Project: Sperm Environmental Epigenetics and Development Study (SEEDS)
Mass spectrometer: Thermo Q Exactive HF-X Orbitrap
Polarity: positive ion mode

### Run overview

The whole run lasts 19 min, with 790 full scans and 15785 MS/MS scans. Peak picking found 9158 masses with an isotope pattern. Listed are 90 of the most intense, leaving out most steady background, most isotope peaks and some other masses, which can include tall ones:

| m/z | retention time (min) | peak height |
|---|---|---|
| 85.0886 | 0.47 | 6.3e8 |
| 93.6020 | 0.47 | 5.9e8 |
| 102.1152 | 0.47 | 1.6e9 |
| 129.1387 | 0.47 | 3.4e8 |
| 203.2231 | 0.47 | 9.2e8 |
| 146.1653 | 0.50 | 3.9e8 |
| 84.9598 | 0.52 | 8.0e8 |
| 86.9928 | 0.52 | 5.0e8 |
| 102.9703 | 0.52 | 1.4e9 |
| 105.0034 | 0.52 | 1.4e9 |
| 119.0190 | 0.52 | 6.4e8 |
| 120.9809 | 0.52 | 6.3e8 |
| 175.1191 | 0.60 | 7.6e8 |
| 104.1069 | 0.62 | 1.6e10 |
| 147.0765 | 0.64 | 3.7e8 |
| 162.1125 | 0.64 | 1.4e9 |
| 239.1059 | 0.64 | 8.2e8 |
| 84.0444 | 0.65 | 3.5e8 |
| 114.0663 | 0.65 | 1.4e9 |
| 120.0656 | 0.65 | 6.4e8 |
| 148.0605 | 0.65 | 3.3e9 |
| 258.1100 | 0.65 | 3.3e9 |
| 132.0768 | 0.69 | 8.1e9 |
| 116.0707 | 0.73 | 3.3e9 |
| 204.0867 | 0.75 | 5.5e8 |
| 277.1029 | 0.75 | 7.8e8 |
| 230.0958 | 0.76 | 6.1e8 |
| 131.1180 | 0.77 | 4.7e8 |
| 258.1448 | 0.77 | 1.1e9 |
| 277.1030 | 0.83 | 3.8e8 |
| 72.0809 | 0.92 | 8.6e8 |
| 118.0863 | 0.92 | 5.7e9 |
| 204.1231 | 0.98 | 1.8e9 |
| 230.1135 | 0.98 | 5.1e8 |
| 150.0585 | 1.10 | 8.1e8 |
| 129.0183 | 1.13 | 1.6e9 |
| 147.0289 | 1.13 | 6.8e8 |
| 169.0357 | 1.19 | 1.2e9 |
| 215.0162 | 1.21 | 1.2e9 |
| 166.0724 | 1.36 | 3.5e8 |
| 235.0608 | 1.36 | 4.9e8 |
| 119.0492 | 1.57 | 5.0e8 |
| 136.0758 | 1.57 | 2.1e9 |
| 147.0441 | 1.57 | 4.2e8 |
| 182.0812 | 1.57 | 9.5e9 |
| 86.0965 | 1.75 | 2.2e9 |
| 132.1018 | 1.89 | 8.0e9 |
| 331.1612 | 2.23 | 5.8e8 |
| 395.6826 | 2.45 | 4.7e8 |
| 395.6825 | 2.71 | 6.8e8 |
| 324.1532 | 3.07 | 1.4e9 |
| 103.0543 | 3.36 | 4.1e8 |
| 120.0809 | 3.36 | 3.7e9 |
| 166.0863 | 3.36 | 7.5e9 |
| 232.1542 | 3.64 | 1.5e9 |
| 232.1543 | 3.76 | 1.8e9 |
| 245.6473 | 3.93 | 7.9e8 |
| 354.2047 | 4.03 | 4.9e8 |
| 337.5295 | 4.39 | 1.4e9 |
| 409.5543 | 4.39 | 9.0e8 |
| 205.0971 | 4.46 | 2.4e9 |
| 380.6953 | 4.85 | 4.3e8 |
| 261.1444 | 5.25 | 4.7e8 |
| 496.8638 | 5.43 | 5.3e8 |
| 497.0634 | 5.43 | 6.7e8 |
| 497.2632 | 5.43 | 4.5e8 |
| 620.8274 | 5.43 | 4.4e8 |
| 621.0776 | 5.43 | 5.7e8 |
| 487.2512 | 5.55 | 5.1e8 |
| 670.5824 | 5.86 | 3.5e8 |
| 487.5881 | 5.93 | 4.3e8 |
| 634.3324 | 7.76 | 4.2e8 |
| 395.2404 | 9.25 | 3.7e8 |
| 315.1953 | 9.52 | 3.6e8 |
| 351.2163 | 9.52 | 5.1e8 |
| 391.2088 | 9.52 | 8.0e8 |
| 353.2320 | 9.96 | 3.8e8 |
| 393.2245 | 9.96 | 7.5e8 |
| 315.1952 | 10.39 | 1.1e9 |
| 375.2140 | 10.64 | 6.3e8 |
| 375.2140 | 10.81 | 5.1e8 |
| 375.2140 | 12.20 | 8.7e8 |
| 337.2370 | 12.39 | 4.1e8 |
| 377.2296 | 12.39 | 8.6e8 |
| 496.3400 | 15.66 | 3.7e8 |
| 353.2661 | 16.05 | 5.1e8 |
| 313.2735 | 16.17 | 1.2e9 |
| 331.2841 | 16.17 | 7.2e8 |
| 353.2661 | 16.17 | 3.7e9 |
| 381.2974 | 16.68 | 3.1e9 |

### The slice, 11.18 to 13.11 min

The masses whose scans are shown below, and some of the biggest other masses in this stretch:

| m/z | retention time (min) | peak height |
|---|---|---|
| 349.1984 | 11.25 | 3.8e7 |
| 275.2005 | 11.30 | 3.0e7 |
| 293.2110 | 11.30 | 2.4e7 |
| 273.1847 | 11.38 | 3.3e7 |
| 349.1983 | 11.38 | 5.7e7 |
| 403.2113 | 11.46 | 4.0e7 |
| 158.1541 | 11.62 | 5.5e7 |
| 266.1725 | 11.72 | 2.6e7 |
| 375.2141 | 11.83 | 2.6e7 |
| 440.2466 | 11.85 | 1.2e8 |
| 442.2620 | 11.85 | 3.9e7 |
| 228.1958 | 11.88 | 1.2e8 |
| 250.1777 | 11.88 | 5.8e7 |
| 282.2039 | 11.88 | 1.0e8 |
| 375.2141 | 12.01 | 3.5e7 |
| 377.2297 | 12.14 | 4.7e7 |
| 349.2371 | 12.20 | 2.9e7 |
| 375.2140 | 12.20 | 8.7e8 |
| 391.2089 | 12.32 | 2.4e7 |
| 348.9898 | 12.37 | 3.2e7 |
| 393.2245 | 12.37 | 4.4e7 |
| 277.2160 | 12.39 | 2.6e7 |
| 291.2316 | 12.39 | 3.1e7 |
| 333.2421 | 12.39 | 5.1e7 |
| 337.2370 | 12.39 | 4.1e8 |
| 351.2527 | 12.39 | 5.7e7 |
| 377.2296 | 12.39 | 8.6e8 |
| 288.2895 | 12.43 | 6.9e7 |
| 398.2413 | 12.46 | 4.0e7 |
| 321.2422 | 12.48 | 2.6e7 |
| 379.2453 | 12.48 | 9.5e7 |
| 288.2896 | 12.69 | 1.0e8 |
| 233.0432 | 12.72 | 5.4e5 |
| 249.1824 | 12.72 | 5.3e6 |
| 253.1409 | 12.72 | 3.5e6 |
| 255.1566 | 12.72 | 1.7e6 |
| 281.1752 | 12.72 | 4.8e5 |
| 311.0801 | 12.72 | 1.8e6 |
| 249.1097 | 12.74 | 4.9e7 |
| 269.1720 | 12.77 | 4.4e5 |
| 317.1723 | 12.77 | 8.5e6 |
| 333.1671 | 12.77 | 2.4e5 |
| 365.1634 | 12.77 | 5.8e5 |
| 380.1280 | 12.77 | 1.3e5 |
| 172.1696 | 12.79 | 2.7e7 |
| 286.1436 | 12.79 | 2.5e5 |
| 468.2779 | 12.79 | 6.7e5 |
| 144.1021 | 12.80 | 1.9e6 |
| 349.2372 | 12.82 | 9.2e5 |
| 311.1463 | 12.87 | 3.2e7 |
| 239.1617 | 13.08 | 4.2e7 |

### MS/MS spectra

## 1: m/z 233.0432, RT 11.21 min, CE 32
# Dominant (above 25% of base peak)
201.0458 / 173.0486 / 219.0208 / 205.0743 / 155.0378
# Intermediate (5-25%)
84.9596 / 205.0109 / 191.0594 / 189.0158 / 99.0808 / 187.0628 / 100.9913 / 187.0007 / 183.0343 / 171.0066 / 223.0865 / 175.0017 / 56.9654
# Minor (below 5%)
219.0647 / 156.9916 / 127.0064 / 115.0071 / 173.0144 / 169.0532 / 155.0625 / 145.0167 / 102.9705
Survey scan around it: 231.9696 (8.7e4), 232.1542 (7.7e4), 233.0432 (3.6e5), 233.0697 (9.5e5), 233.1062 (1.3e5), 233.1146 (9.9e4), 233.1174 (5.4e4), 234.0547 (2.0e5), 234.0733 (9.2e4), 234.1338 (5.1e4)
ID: No confident formula. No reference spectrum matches. The spectrum may be mixed.

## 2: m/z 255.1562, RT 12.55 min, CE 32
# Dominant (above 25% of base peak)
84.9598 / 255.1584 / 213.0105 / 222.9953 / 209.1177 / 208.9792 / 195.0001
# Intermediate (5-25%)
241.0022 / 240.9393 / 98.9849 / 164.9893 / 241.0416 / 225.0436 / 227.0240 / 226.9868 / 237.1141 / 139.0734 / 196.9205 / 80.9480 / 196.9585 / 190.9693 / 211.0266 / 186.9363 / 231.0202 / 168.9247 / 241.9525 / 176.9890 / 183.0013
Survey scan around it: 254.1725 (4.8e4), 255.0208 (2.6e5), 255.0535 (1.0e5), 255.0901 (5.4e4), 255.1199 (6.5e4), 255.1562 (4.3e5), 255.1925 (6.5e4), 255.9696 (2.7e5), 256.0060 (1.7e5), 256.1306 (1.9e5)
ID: No confident formula. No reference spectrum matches. The spectrum may be mixed.

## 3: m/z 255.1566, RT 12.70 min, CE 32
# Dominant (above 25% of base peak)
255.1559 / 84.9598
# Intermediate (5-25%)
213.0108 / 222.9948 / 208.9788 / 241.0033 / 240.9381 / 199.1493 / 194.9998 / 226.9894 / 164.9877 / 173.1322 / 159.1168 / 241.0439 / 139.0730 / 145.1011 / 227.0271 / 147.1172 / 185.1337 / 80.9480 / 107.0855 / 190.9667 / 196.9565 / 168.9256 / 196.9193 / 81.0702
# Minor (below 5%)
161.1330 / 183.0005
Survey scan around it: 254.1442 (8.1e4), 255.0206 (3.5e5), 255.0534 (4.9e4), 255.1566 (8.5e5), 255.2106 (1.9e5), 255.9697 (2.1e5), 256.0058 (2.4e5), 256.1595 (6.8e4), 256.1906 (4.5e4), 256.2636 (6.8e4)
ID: No confident formula. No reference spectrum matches.

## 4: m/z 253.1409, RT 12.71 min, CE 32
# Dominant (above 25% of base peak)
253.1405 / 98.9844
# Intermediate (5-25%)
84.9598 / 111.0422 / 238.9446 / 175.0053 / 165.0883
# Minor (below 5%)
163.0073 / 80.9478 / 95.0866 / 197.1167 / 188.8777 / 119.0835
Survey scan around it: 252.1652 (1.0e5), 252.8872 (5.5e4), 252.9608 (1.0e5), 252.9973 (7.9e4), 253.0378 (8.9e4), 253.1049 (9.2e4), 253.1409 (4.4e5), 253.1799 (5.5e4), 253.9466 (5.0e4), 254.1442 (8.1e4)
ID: Best ion formula, uncertain: C12H22NaO4+. This spectrum alone may not be enough to confirm it. Confidence 0.62. The spectrum may be mixed.

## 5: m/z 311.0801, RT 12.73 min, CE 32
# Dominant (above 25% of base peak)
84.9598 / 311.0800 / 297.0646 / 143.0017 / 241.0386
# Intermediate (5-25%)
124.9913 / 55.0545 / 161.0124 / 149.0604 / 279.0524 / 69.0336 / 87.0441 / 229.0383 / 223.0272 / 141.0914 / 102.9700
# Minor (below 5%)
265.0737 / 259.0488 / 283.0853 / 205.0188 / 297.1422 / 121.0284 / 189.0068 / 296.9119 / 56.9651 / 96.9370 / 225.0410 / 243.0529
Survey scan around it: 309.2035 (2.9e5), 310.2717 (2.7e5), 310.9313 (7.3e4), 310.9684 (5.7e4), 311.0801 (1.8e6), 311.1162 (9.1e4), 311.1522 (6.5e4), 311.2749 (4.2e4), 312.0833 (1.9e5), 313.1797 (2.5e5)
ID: Fragments with one fitting formula: 141.0914 C8H13O2+, 87.0441 C4H7O2+, 69.0336 C4H5O+, 55.0545 C4H7+. No confident formula. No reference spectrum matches.

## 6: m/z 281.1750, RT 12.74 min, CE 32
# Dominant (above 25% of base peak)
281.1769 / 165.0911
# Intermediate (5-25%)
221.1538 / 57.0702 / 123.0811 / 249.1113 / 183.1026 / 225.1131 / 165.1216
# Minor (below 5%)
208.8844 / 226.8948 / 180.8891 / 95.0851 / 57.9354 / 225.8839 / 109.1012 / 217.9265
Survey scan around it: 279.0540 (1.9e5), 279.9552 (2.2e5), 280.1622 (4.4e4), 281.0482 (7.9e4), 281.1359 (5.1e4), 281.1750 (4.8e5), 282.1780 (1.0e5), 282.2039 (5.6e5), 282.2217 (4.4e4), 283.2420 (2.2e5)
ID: Neutral losses: C2H4O2 to 221.1538. Fragments with one fitting formula: 123.0811 C8H11O+, 57.0702 C4H9+. Candidate ion formulas, none certain: C16H25O4+ 0.83. If right, neutral C16H24O4, [M+H]+. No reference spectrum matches.

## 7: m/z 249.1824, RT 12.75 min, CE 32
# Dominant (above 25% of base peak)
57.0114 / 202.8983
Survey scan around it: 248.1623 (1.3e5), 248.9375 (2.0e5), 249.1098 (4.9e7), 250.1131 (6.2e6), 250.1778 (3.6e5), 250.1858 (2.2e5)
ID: Likely inorganic or metal-containing ion. This scan alone may not settle the call. Confidence 0.78. The spectrum may be mixed.

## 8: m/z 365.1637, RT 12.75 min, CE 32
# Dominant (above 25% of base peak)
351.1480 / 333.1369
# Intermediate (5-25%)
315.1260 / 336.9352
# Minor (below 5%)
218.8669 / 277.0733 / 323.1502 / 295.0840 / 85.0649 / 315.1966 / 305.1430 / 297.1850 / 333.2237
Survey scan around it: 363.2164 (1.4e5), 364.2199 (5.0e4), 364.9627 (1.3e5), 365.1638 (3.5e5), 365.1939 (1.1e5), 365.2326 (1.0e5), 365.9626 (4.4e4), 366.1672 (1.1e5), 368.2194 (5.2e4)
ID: Neutral losses: CH4O to 333.1369. Candidate ion formulas, none certain: C16H29O7S+ 0.14. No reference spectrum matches.

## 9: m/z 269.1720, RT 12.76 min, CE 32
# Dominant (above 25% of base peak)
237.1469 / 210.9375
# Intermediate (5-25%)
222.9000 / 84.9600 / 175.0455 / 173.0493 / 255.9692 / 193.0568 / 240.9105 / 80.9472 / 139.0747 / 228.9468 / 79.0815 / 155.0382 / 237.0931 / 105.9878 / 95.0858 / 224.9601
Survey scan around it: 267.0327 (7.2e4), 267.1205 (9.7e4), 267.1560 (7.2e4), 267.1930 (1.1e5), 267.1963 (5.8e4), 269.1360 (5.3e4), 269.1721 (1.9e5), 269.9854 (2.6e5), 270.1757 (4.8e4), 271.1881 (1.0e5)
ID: Neutral losses: CH4O to 237.1469. No confident formula. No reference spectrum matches.

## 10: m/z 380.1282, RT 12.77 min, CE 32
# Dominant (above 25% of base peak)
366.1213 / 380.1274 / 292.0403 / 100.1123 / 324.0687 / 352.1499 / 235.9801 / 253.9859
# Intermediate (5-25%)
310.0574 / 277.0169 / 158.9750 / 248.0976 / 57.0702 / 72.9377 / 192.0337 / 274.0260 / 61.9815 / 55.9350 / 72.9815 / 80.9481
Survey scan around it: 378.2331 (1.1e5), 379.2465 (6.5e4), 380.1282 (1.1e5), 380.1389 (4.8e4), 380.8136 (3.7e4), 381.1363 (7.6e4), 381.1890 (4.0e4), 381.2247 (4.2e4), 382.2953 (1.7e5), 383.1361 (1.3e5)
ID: Fragments with one fitting formula: 100.1123 C6H14N+, 57.0702 C4H9+. No confident formula. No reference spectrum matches.

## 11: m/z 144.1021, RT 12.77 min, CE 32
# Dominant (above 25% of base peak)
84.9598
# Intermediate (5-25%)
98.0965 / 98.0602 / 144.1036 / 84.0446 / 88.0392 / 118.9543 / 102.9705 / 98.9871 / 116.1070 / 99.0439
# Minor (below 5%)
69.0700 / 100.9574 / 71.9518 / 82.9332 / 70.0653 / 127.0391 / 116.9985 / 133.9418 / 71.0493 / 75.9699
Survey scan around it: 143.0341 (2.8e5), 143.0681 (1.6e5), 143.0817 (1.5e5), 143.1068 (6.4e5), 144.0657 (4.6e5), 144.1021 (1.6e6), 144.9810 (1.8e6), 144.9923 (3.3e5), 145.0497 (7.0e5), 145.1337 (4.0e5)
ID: Neutral losses: CH2O2 to 98.0965, C2H6O to 98.0602. Assigned product ions: 116.1070 C6H14NO+, 99.0439 C5H7O2+, 98.0965 C6H12N+, 98.0602 C5H8NO+, 88.0392 C3H6NO2+, 84.0446 C4H6NO+. Composition C7H14NO2+; not identified further. Some main peaks are unassigned, so the spectrum may be mixed.

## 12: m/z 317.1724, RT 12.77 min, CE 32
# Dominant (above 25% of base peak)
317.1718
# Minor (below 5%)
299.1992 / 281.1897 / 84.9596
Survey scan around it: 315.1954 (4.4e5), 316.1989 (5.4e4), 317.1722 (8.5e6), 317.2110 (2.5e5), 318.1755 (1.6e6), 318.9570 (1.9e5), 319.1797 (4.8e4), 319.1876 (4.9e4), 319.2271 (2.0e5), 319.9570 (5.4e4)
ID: Best ion formula, uncertain: C17H26NaO4+.

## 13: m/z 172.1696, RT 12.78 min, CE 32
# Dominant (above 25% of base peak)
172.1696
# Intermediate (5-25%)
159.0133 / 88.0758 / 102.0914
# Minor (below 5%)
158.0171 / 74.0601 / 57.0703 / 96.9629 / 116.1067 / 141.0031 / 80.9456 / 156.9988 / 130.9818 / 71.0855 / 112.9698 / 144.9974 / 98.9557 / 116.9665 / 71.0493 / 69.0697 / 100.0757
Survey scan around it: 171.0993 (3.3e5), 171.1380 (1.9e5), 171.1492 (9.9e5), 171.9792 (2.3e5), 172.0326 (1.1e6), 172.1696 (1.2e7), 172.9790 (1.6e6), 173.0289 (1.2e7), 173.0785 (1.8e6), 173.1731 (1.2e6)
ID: Neutral losses: C4H8 to 116.1067. Composition C10H22NO+; not identified further. Confidence 1.00.

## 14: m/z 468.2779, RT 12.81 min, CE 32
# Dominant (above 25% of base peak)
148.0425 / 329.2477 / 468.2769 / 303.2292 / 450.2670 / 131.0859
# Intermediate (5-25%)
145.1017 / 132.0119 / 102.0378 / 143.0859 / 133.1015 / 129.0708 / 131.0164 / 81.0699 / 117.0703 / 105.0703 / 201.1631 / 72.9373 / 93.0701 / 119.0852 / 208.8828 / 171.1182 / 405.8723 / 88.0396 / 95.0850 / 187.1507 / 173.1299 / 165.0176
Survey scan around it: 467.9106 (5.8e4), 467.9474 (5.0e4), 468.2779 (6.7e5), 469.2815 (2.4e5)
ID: Neutral losses: H2O to 450.2670. Best ion formula, uncertain: C25H42NO5S+. Confidence 0.57.

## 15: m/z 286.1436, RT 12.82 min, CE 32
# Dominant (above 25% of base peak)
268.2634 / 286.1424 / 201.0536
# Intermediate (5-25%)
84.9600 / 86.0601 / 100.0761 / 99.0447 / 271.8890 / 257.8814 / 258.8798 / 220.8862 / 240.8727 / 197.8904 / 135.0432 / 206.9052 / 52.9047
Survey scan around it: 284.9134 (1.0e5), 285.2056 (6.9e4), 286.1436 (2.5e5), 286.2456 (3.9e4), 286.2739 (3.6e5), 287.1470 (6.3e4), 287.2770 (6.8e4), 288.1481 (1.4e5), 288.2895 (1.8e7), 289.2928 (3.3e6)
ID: Composition C17H20NO3+; not identified further. This scan alone may not settle the call. The spectrum may be mixed.

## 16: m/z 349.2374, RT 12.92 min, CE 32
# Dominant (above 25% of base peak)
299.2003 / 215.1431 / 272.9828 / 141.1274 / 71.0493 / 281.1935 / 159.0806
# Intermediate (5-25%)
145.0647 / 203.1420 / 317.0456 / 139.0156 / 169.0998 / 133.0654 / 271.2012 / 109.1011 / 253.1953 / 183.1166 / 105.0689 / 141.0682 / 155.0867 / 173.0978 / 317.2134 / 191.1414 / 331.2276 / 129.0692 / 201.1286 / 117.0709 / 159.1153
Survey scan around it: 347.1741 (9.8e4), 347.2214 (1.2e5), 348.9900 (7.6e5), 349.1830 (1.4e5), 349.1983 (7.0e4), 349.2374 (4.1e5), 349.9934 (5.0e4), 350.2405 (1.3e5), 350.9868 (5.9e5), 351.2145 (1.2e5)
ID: C21H33O4+; most likely C21H32O4 as [M+H]+. No structure assigned. Confidence 0.72. The spectrum may be mixed.

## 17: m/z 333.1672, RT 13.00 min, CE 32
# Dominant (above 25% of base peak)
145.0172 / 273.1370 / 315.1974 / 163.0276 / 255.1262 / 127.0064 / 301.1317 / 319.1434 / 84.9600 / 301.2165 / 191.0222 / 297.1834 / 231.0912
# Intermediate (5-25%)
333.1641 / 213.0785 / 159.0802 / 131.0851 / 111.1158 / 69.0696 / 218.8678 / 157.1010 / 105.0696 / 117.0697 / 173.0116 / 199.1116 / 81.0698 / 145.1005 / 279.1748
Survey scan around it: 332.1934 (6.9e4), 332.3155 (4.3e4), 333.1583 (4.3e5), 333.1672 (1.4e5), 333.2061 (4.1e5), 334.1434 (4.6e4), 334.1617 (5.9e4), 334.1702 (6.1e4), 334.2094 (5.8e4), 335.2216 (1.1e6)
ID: Fragments with one fitting formula: 157.1010 C12H13+, 131.0851 C10H11+, 117.0697 C9H9+, 105.0696 C8H9+, 69.0696 C5H9+. No confident formula. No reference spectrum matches. The spectrum may be mixed.

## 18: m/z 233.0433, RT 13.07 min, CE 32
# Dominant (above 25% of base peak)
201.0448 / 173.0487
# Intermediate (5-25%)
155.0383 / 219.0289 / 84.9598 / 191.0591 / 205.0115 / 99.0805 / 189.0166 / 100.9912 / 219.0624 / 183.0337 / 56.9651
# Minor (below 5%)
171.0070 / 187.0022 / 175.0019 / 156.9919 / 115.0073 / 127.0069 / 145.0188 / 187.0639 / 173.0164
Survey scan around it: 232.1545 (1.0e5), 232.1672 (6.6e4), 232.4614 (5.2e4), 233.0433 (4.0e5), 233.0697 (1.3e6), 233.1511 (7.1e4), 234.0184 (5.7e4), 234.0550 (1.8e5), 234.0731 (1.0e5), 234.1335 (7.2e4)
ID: No confident formula. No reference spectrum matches. The spectrum may be mixed.

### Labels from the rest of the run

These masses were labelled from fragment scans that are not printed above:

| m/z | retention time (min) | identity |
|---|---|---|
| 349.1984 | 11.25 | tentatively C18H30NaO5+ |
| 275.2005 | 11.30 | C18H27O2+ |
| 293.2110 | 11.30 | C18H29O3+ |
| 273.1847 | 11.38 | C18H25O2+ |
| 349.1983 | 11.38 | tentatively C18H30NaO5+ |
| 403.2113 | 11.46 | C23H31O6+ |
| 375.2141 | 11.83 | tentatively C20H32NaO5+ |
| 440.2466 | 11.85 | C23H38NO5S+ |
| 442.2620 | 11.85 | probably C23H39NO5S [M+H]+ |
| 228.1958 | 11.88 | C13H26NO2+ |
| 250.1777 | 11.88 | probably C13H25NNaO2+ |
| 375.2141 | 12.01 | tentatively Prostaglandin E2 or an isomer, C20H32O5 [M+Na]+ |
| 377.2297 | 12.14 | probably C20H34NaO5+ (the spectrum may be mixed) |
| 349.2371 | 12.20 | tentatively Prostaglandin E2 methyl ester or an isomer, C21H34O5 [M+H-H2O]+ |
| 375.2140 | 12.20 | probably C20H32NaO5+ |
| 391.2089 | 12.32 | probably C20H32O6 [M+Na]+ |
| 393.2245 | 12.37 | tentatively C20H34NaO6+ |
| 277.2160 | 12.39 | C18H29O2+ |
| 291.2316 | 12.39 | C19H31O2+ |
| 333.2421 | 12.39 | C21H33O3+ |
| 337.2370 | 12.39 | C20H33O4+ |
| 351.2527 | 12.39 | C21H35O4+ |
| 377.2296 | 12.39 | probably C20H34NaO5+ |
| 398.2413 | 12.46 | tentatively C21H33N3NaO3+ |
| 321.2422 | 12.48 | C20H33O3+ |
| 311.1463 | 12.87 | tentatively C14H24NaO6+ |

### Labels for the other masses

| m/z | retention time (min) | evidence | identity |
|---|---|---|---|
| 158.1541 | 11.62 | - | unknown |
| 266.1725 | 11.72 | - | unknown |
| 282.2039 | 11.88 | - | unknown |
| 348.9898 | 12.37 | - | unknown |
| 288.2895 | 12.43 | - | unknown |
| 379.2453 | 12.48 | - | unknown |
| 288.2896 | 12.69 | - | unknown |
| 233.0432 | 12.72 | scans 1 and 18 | unknown |
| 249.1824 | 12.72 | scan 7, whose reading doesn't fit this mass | unknown |
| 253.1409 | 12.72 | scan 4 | tentatively C12H22NaO4+ (the spectrum may be mixed) |
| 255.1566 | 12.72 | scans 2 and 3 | unknown |
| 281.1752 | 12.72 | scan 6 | unknown |
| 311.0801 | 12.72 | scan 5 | unknown |
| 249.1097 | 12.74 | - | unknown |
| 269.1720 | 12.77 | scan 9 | unknown |
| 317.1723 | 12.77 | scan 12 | tentatively C17H26NaO4+ |
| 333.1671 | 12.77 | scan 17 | unknown |
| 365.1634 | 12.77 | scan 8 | unknown |
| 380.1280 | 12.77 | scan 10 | unknown |
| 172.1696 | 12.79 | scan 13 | C10H22NO+ |
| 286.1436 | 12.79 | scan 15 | probably C17H20NO3+ (the spectrum may be mixed) |
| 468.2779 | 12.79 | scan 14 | tentatively C25H42NO5S+ |
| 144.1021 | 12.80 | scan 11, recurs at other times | probably C7H14NO2+ (the spectrum may be mixed) (perhaps background, or a peak's tail) |
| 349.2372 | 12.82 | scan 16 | probably C21H32O4 [M+H]+ (the spectrum may be mixed) |
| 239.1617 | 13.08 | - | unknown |